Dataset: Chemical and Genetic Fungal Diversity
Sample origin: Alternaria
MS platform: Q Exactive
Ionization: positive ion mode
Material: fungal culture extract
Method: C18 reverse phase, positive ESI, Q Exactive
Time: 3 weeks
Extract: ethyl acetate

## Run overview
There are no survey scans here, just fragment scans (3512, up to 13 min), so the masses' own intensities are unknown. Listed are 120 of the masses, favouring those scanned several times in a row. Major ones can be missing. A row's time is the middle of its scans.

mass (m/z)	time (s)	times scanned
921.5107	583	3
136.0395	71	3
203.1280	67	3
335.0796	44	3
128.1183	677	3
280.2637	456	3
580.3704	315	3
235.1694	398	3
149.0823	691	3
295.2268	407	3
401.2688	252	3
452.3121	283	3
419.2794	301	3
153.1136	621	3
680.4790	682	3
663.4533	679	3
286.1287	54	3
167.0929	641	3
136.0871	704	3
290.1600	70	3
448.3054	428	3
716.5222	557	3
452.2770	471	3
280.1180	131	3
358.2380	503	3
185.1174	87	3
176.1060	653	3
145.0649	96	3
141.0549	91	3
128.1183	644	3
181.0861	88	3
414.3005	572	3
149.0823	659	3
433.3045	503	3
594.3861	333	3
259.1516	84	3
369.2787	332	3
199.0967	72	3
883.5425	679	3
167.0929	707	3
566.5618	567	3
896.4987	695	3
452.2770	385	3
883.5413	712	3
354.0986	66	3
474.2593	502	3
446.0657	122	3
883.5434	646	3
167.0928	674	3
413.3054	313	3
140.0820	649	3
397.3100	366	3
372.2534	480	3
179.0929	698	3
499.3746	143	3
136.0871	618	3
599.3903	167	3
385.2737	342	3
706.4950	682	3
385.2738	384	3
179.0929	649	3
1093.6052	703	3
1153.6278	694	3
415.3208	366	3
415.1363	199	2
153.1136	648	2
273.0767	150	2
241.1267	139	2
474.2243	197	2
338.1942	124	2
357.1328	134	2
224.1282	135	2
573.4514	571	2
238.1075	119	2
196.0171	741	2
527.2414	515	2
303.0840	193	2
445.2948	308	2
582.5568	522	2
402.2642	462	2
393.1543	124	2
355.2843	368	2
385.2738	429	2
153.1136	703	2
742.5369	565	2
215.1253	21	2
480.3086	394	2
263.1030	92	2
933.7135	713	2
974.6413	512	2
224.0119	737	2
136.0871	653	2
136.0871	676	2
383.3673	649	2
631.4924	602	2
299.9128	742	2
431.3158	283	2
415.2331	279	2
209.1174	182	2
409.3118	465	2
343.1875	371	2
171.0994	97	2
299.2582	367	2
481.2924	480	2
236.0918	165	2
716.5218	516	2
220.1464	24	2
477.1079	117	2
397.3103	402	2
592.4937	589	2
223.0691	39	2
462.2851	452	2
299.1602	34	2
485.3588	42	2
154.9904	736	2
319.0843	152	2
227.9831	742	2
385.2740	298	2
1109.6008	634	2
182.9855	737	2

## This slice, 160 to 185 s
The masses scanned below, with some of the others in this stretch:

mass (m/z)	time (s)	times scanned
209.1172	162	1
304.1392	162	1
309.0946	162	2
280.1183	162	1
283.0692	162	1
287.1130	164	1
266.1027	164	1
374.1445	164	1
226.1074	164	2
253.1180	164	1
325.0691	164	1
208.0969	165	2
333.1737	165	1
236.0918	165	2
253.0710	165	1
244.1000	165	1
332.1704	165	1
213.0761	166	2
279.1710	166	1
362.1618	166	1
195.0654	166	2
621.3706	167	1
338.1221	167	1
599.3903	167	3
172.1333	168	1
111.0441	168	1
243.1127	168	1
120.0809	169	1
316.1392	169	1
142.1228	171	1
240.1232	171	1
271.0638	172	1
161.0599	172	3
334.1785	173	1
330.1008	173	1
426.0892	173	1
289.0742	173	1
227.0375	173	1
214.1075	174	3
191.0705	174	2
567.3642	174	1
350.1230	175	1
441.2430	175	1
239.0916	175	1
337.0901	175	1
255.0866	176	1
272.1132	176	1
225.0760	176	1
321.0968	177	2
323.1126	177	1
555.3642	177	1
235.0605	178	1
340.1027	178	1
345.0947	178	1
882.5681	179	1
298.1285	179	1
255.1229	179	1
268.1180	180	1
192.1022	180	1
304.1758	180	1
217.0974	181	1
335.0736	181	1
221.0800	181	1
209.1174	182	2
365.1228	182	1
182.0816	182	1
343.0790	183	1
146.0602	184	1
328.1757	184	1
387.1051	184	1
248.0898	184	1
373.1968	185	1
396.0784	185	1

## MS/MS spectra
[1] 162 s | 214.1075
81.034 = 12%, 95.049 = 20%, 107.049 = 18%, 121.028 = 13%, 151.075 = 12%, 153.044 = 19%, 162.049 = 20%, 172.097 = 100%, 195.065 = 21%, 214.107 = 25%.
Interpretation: Best ion formula, uncertain: C10H16NO4+.
Assigned peaks: 214.107 = C10H16NO4+ precursor | 172.097 = C8H14NO3+ | 151.075 = C9H11O2+ | 121.028 = C7H5O2+ | 107.049 = C7H7O+ | 95.049 = C6H7O+ | 81.034 = C5H5O+

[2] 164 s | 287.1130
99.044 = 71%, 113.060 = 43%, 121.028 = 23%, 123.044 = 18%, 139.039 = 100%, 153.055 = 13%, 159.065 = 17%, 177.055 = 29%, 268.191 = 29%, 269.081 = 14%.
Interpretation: C13H19O7+; most likely C13H18O7 as [M+H]+. No structure assigned.
Assigned peaks: 177.055 = C10H9O3+ | 159.065 = C7H11O4+ | 153.055 = C8H9O3+ | 139.039 = C7H7O3+ | 123.044 = C7H7O2+ | 121.028 = C7H5O2+ | 113.060 = C6H9O2+ | 99.044 = C5H7O2+

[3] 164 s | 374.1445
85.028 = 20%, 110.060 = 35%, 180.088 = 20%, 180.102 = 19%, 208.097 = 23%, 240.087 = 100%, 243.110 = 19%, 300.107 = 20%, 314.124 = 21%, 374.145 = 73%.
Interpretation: C16H24NO9+; most likely C16H23NO9 as [M+H]+. No structure assigned.
Assigned peaks: 374.145 = C16H24NO9+ precursor | 314.124 = C14H20NO7+ | 300.107 = C13H18NO7+ | 243.110 = C11H17NO5+• | 240.087 = C11H14NO5+ | 208.097 = C11H14NO3+ | 180.102 = C10H14NO2+ | 180.088 = C6H14NO5+ | 110.060 = C6H8NO+ | 85.028 = C4H5O2+

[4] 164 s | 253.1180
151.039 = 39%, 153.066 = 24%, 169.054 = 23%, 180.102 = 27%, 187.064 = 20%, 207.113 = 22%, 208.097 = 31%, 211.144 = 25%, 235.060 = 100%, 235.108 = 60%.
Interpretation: Ion formula C12H17N2O4+; adduct and structure open.
Assigned peaks: 235.108 = C12H15N2O3+ | 208.097 = C11H14NO3+ | 207.113 = C11H15N2O2+ | 180.102 = C10H14NO2+ | 153.066 = C7H9N2O2+ | 151.039 = C8H7O3+

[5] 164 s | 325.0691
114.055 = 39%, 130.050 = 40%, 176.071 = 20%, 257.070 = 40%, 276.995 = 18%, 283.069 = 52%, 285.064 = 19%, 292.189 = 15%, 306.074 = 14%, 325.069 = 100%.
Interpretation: Appears at about the same time as scan 2, and the two masses fit one molecule, C13H18O7, as [M+H]+ there and [M+K]+ here. Going by this scan only: Low-mass fragments fit 130.050 C5H8NO3+, 114.055 C5H8NO2+.

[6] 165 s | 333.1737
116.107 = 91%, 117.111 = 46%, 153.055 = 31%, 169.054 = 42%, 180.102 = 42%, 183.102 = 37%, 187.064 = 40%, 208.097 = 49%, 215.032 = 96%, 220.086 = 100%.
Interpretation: Low-mass fragments fit 116.107 C6H14NO+.

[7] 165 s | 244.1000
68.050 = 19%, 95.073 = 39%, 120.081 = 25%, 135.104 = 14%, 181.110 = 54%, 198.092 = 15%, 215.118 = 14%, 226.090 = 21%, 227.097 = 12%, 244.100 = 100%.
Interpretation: Formula candidates: C11H18NO3S+ 0.85. If right, neutral C11H17NO3S, [M+H]+. If C11H18NO3S+: fragment formulas: 226.090 C11H16NO2S+, 120.081 C8H10N+, 68.050 C4H6N+. Precursor loses H2O to 226.090.

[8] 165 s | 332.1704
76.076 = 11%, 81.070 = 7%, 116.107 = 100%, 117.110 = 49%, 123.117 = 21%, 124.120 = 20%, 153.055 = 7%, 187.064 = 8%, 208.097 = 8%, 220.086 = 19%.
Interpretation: Low-mass fragments fit 153.055 C8H9O3+, 123.117 C9H15+, 116.107 C6H14NO+, 81.070 C6H9+, 76.076 C3H10NO+.

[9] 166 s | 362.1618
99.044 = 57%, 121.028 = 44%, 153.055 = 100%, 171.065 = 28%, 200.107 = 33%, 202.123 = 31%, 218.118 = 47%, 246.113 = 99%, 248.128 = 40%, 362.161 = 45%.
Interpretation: Likely calcium adduct ion: CaC16H26N4O3+.

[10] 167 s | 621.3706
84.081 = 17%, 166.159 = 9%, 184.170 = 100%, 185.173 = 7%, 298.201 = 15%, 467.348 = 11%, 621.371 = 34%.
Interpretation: Formula candidates: C28H53N4O11+ 0.17. Low-mass fragments fit 166.159 C11H20N+, 84.081 C5H10N+.

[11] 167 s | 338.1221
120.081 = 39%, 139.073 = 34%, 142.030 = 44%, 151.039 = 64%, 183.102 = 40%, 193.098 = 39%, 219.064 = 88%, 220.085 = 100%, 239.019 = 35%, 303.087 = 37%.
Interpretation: Best ion formula, uncertain: C16H20NO7+. This scan alone may not settle the call.
Assigned peaks: 303.087 = C16H15O6+ | 239.019 = C10H7O7+ | 183.102 = C10H15O3+ | 151.039 = C8H7O3+

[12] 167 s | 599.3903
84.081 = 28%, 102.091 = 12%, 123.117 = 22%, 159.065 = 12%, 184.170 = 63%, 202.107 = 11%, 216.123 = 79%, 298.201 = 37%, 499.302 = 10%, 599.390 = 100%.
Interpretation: Best ion formula, uncertain: C31H55N2O9+.
Assigned peaks: 599.390 = C31H55N2O9+ precursor | 499.302 = C25H43N2O8+ | 298.201 = C16H28NO4+ | 216.123 = C10H18NO4+ | 202.107 = C9H16NO4+ | 184.170 = C11H22NO+ | 159.065 = C7H11O4+ | 123.117 = C9H15+ | 102.091 = C5H12NO+ | 84.081 = C5H10N+

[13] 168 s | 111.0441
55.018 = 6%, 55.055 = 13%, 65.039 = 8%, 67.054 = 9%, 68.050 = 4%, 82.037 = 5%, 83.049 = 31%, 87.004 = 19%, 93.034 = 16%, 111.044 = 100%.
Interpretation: C6H7O2+; most likely C6H6O2 as [M+H]+. No structure assigned.
Assigned peaks: 111.044 = C6H7O2+ precursor | 93.034 = C6H5O+ | 83.049 = C5H7O+ | 67.054 = C5H7+ | 65.039 = C5H5+ | 55.055 = C4H7+ | 55.018 = C3H3O+
Candidates for C6H6O2 [M+H]+, with the chance of each: cyclohex-3-ene-1,2-dione, O=C1C=CCCC1=O 0.04 | 2-methylidenecyclopentane-1,3-dione, C=C1C(=O)CCC1=O 0.03 | 2-ethenyl-2H-furan-5-one, C=CC1C=CC(=O)O1 0.03 | not listed 0.90

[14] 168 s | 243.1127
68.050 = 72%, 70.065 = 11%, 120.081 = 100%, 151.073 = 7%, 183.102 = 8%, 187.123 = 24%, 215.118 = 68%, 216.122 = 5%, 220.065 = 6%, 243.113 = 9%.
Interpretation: C14H15N2O2+; most likely C14H14N2O2 as [M+H]+. No structure assigned. Class: Carboxylic acids and derivatives.
Assigned peaks: 243.113 = C14H15N2O2+ precursor | 215.118 = C13H15N2O+ | 187.123 = C12H15N2+ | 120.081 = C8H10N+ | 70.065 = C4H8N+ | 68.050 = C4H6N+

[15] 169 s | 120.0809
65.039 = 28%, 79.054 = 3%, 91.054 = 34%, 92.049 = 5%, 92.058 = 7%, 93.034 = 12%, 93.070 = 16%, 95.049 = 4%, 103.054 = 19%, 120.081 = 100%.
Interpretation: Ion formula C8H10N+; adduct and structure open.
Assigned peaks: 120.081 = C8H10N+ precursor | 103.054 = C8H7+ | 93.070 = C7H9+ | 92.049 = C6H6N+ | 91.054 = C7H7+ | 79.054 = C6H7+ | 65.039 = C5H5+

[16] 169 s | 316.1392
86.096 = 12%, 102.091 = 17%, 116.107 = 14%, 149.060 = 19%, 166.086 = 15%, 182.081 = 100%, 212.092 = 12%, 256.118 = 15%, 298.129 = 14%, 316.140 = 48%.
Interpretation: Ion formula C14H22NO7+; adduct and structure open.
Assigned peaks: 316.140 = C14H22NO7+ precursor | 298.129 = C14H20NO6+ | 256.118 = C12H18NO5+ | 212.092 = C10H14NO4+ | 182.081 = C9H12NO3+ | 166.086 = C9H12NO2+ | 149.060 = C9H9O2+ | 116.107 = C6H14NO+ | 102.091 = C5H12NO+ | 86.096 = C5H12N+

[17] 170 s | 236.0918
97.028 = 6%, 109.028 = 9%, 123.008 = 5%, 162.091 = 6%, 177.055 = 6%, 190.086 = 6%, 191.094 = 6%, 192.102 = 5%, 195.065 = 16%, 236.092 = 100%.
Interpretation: Ion formula C12H14NO4+; adduct and structure open.
Assigned peaks: 236.092 = C12H14NO4+ precursor | 195.065 = C10H11O4+ | 192.102 = C11H14NO2+ | 191.094 = C11H13NO2+• | 190.086 = C11H12NO2+ | 177.055 = C10H9O3+ | 162.091 = C10H12NO+ | 109.028 = C6H5O2+ | 97.028 = C5H5O2+

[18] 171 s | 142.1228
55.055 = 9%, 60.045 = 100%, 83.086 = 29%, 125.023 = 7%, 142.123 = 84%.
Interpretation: C8H16NO+; most likely C8H15NO as [M+H]+. No structure assigned.
Assigned peaks: 142.123 = C8H16NO+ precursor | 83.086 = C6H11+ | 60.045 = C2H6NO+ | 55.055 = C4H7+
Candidates for C8H15NO [M+H]+, with the chance of each: N-Cyclohexylacetamide, CC(=O)NC1CCCCC1 0.47 | not listed 0.53

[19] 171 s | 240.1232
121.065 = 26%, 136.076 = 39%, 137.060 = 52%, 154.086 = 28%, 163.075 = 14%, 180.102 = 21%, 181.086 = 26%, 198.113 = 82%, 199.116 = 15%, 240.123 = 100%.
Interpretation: Ion formula C12H18NO4+; adduct and structure open.
Assigned peaks: 240.123 = C12H18NO4+ precursor | 198.113 = C10H16NO3+ | 181.086 = C10H13O3+ | 180.102 = C10H14NO2+ | 163.075 = C10H11O2+ | 154.086 = C8H12NO2+ | 137.060 = C8H9O2+ | 136.076 = C8H10NO+ | 121.065 = C8H9O+

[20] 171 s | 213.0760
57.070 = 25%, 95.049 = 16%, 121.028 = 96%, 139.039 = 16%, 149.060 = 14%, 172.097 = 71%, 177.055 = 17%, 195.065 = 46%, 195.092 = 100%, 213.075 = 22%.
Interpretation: C10H13O5+; most likely C10H12O5 as [M+H]+. No structure assigned.
Assigned peaks: 213.075 = C10H13O5+ precursor | 195.065 = C10H11O4+ | 177.055 = C10H9O3+ | 149.060 = C9H9O2+ | 139.039 = C7H7O3+ | 121.028 = C7H5O2+ | 95.049 = C6H7O+ | 57.070 = C4H9+

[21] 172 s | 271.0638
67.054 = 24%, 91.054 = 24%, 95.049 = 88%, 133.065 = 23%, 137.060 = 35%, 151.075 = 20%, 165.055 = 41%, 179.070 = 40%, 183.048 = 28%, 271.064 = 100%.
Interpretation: Ion formula C12H15O5S+; adduct and structure open.
Assigned peaks: 271.064 = C12H15O5S+ precursor | 183.048 = C9H11O2S+ | 179.070 = C10H11O3+ | 165.055 = C9H9O3+ | 151.075 = C9H11O2+ | 137.060 = C8H9O2+ | 133.065 = C9H9O+ | 95.049 = C6H7O+ | 91.054 = C7H7+ | 67.054 = C5H7+

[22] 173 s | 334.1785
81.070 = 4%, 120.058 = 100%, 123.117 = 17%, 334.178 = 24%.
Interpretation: C16H29ClNO4+; most likely C16H28ClNO4 as [M+H]+. No structure assigned.
Assigned peaks: 334.178 = C16H29ClNO4+ precursor | 123.117 = C9H15+ | 120.058 = C5H11ClN+ | 81.070 = C6H9+
Candidates for C16H28ClNO4 [M+H]+, with the chance of each: CC1(C)CC(OC(=O)CCCC(=O)O)CC(C)(C)N1CCCl (in silico) 0.14 | not listed 0.86

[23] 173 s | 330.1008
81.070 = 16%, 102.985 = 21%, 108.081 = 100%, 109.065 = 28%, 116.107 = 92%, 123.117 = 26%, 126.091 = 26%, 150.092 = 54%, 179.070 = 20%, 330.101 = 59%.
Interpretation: Best ion formula, uncertain: C14H20NO6S+. This ion alone may not settle the call.
Assigned peaks: 330.101 = C14H20NO6S+ precursor | 179.070 = C10H11O3+ | 150.092 = C9H12NO+ | 126.091 = C7H12NO+ | 123.117 = C9H15+ | 116.107 = C6H14NO+ | 109.065 = C7H9O+ | 108.081 = C7H10N+ | 102.985 = C3H3O2S+ | 81.070 = C6H9+

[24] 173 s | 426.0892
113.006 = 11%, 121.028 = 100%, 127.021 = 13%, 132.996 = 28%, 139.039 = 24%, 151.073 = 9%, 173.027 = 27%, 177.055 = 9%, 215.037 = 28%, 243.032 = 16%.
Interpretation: C15H24NO9S2+; most likely C15H20O9S2 as [M+NH4]+. No structure assigned.
Assigned peaks: 243.032 = C10H11O5S+ | 215.037 = C9H11O4S+ | 177.055 = C10H9O3+ | 173.027 = C7H9O3S+ | 139.039 = C7H7O3+ | 132.996 = C4H5O3S+ | 127.021 = C6H7OS+ | 121.028 = C7H5O2+ | 113.006 = C5H5OS+

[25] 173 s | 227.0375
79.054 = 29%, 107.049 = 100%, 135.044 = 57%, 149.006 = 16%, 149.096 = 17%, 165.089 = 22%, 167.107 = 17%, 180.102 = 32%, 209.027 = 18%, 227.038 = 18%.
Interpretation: Best ion formula, uncertain: C10H11O4S+.
Assigned peaks: 227.038 = C10H11O4S+ precursor | 209.027 = C10H9O3S+ | 149.006 = C8H5OS+ | 135.044 = C8H7O2+ | 107.049 = C7H7O+ | 79.054 = C6H7+
Candidates for C10H10O4S [M+H]+, with the chance of each: 2-(1-hydroxy-2-oxo-2-phenylethyl)sulfanylacetic acid, O=C(O)CSC(O)C(=O)c1ccccc1 0.11 | not listed 0.89

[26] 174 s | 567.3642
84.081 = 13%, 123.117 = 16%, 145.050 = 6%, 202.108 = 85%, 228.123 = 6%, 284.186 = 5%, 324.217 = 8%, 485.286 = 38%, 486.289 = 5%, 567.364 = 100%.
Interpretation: C30H51N2O8+; most likely C30H50N2O8 as [M+H]+. No structure assigned.
Assigned peaks: 567.364 = C30H51N2O8+ precursor | 485.286 = C24H41N2O8+ | 324.217 = C18H30NO4+ | 284.186 = C15H26NO4+ | 228.123 = C11H18NO4+ | 202.108 = C9H16NO4+ | 145.050 = C6H9O4+ | 123.117 = C9H15+ | 84.081 = C5H10N+

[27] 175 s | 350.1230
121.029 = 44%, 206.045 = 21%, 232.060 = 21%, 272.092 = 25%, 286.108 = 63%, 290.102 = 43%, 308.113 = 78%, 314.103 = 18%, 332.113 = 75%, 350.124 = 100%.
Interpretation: C17H20NO7+; most likely C17H19NO7 as [M+H]+. No structure assigned.
Assigned peaks: 350.124 = C17H20NO7+ precursor | 332.113 = C17H18NO6+ | 314.103 = C17H16NO5+ | 308.113 = C15H18NO6+ | 290.102 = C15H16NO5+ | 286.108 = C16H16NO4+ | 272.092 = C15H14NO4+ | 232.060 = C12H10NO4+ | 206.045 = C10H8NO4+ | 121.029 = C7H5O2+

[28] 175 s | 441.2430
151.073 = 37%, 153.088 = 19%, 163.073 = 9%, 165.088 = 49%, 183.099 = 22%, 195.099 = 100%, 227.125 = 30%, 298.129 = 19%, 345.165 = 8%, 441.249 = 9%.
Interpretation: Not annotated.

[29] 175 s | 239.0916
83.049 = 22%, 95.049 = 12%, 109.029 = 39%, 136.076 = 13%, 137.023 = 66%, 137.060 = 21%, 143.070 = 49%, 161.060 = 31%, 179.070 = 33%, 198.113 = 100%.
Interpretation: C12H15O5+; most likely C12H14O5 as [M+H]+. No structure assigned.
Assigned peaks: 179.070 = C10H11O3+ | 161.060 = C10H9O2+ | 143.070 = C7H11O3+ | 137.060 = C8H9O2+ | 137.023 = C7H5O3+ | 109.029 = C6H5O2+ | 95.049 = C6H7O+ | 83.049 = C5H7O+

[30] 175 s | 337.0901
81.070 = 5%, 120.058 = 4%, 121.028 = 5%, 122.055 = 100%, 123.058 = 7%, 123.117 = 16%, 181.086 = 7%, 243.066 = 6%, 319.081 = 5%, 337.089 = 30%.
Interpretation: Low-mass fragments fit 123.117 C9H15+, 81.070 C6H9+.

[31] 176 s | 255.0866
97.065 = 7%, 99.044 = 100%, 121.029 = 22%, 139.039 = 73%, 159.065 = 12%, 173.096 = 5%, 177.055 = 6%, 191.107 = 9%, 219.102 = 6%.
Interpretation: Ion formula C12H15O6+; adduct and structure open.
Assigned peaks: 177.055 = C10H9O3+ | 159.065 = C7H11O4+ | 139.039 = C7H7O3+ | 121.029 = C7H5O2+ | 99.044 = C5H7O2+ | 97.065 = C6H9O+

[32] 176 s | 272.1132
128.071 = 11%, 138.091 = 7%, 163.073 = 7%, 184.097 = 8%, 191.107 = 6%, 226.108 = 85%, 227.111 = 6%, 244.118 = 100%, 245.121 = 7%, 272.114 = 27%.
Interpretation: Best ion formula, uncertain: C12H18NO6+. This scan alone may not settle the call.
Assigned peaks: 272.114 = C12H18NO6+ precursor | 244.118 = C11H18NO5+ | 226.108 = C11H16NO4+ | 184.097 = C9H14NO3+ | 138.091 = C8H12NO+ | 128.071 = C6H10NO2+

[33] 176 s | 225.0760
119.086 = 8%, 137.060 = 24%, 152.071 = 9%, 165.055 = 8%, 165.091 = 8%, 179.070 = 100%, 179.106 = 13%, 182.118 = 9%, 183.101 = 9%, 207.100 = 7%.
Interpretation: C11H13O5+; most likely C11H12O5 as [M+H]+. No structure assigned.
Assigned peaks: 179.070 = C10H11O3+ | 165.055 = C9H9O3+ | 137.060 = C8H9O2+ | 119.086 = C9H11+

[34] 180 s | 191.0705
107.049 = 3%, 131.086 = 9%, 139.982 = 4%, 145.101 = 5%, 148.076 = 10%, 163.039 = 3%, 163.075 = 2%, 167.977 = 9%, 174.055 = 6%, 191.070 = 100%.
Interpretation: Precursor loses CO to 163.075, C2H4 to 163.039. Low-mass fragments fit 131.086 C10H11+, 107.049 C7H7O+.

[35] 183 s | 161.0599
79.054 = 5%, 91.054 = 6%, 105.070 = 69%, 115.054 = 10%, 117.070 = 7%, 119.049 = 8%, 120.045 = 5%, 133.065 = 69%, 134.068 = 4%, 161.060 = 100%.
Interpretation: Ion formula C10H9O2+; adduct and structure open.
Assigned peaks: 161.060 = C10H9O2+ precursor | 133.065 = C9H9O+ | 119.049 = C8H7O+ | 117.070 = C9H9+ | 115.054 = C9H7+ | 105.070 = C8H9+ | 91.054 = C7H7+ | 79.054 = C6H7+

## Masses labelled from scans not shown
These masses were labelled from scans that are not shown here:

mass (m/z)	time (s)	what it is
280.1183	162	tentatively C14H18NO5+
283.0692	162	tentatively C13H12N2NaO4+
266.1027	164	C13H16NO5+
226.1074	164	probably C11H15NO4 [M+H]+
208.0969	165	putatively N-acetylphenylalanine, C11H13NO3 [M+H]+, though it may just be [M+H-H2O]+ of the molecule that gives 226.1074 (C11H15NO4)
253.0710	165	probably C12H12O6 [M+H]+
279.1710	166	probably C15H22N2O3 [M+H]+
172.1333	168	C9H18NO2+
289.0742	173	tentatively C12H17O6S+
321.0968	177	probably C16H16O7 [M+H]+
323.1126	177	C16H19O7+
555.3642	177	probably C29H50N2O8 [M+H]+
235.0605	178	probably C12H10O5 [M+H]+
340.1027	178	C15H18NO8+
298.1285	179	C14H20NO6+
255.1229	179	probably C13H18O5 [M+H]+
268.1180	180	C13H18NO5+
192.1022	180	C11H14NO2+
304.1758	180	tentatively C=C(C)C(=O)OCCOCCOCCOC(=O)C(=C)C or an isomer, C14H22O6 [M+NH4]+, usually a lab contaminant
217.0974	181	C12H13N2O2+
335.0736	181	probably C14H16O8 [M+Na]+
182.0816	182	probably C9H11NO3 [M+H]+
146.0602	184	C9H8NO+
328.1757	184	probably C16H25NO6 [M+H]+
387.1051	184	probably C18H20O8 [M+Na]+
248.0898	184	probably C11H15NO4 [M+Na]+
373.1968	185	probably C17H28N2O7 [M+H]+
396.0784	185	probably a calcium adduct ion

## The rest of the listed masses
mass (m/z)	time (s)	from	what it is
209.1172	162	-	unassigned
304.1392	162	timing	probably [M+NH4]+ of the molecule that gives 287.1130 (C13H18O7)
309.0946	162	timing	probably [M+Na]+ of the molecule that gives 287.1130 (C13H18O7)
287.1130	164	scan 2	probably C13H18O7 [M+H]+
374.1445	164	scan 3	probably C16H23NO9 [M+H]+
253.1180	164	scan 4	C12H17N2O4+
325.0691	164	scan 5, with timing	probably [M+K]+ of the molecule that gives 287.1130 (C13H18O7)
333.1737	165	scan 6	unassigned
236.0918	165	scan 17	C12H14NO4+
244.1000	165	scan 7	unassigned
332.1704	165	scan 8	unassigned
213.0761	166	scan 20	probably C10H12O5 [M+H]+
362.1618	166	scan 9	probably a calcium adduct ion
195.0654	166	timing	probably [M+H-H2O]+ of the molecule that gives 213.0761 (C10H12O5)
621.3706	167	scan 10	unassigned
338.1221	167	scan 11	tentatively C16H20NO7+
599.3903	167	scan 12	tentatively C31H55N2O9+
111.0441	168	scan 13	probably C6H6O2 [M+H]+
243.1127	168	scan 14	probably C14H14N2O2 [M+H]+
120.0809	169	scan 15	C8H10N+
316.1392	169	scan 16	C14H22NO7+
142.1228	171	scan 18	probably C8H15NO [M+H]+
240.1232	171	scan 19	C12H18NO4+
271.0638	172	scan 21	C12H15O5S+
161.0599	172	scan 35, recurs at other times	C10H9O2+ (perhaps background, or a peak's tail)
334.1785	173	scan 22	probably C16H28ClNO4 [M+H]+
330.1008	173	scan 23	tentatively C14H20NO6S+
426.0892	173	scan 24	probably C15H20O9S2 [M+NH4]+
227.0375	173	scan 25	tentatively C10H11O4S+
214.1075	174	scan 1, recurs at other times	tentatively C10H16NO4+ (perhaps background, or a peak's tail)
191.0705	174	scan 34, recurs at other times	unassigned (perhaps background, or a peak's tail)
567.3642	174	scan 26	probably C30H50N2O8 [M+H]+
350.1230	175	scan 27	probably C17H19NO7 [M+H]+
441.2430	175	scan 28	unassigned
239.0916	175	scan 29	probably C12H14O5 [M+H]+
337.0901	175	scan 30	unassigned
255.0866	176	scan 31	C12H15O6+
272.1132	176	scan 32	tentatively C12H18NO6+
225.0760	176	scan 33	probably C11H12O5 [M+H]+
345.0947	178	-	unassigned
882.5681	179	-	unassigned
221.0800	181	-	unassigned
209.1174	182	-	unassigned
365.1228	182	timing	probably [M+H]+ of the molecule that gives 387.1051 (C18H20O8)
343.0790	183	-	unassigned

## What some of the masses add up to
- At 164 s, 4 masses probably come from one molecule, C13H18O7: 287.1130 [M+H]+, 309.0946 [M+Na]+, 304.1392 [M+NH4]+ and 325.0691 [M+K]+.
- At 166 s, 2 masses probably come from one molecule, C10H12O5: 213.0761 [M+H]+ and 195.0654 [M+H-H2O]+.
- At 184 s, 2 masses probably come from one molecule, C18H20O8: 387.1051 [M+Na]+ and 365.1228 [M+H]+.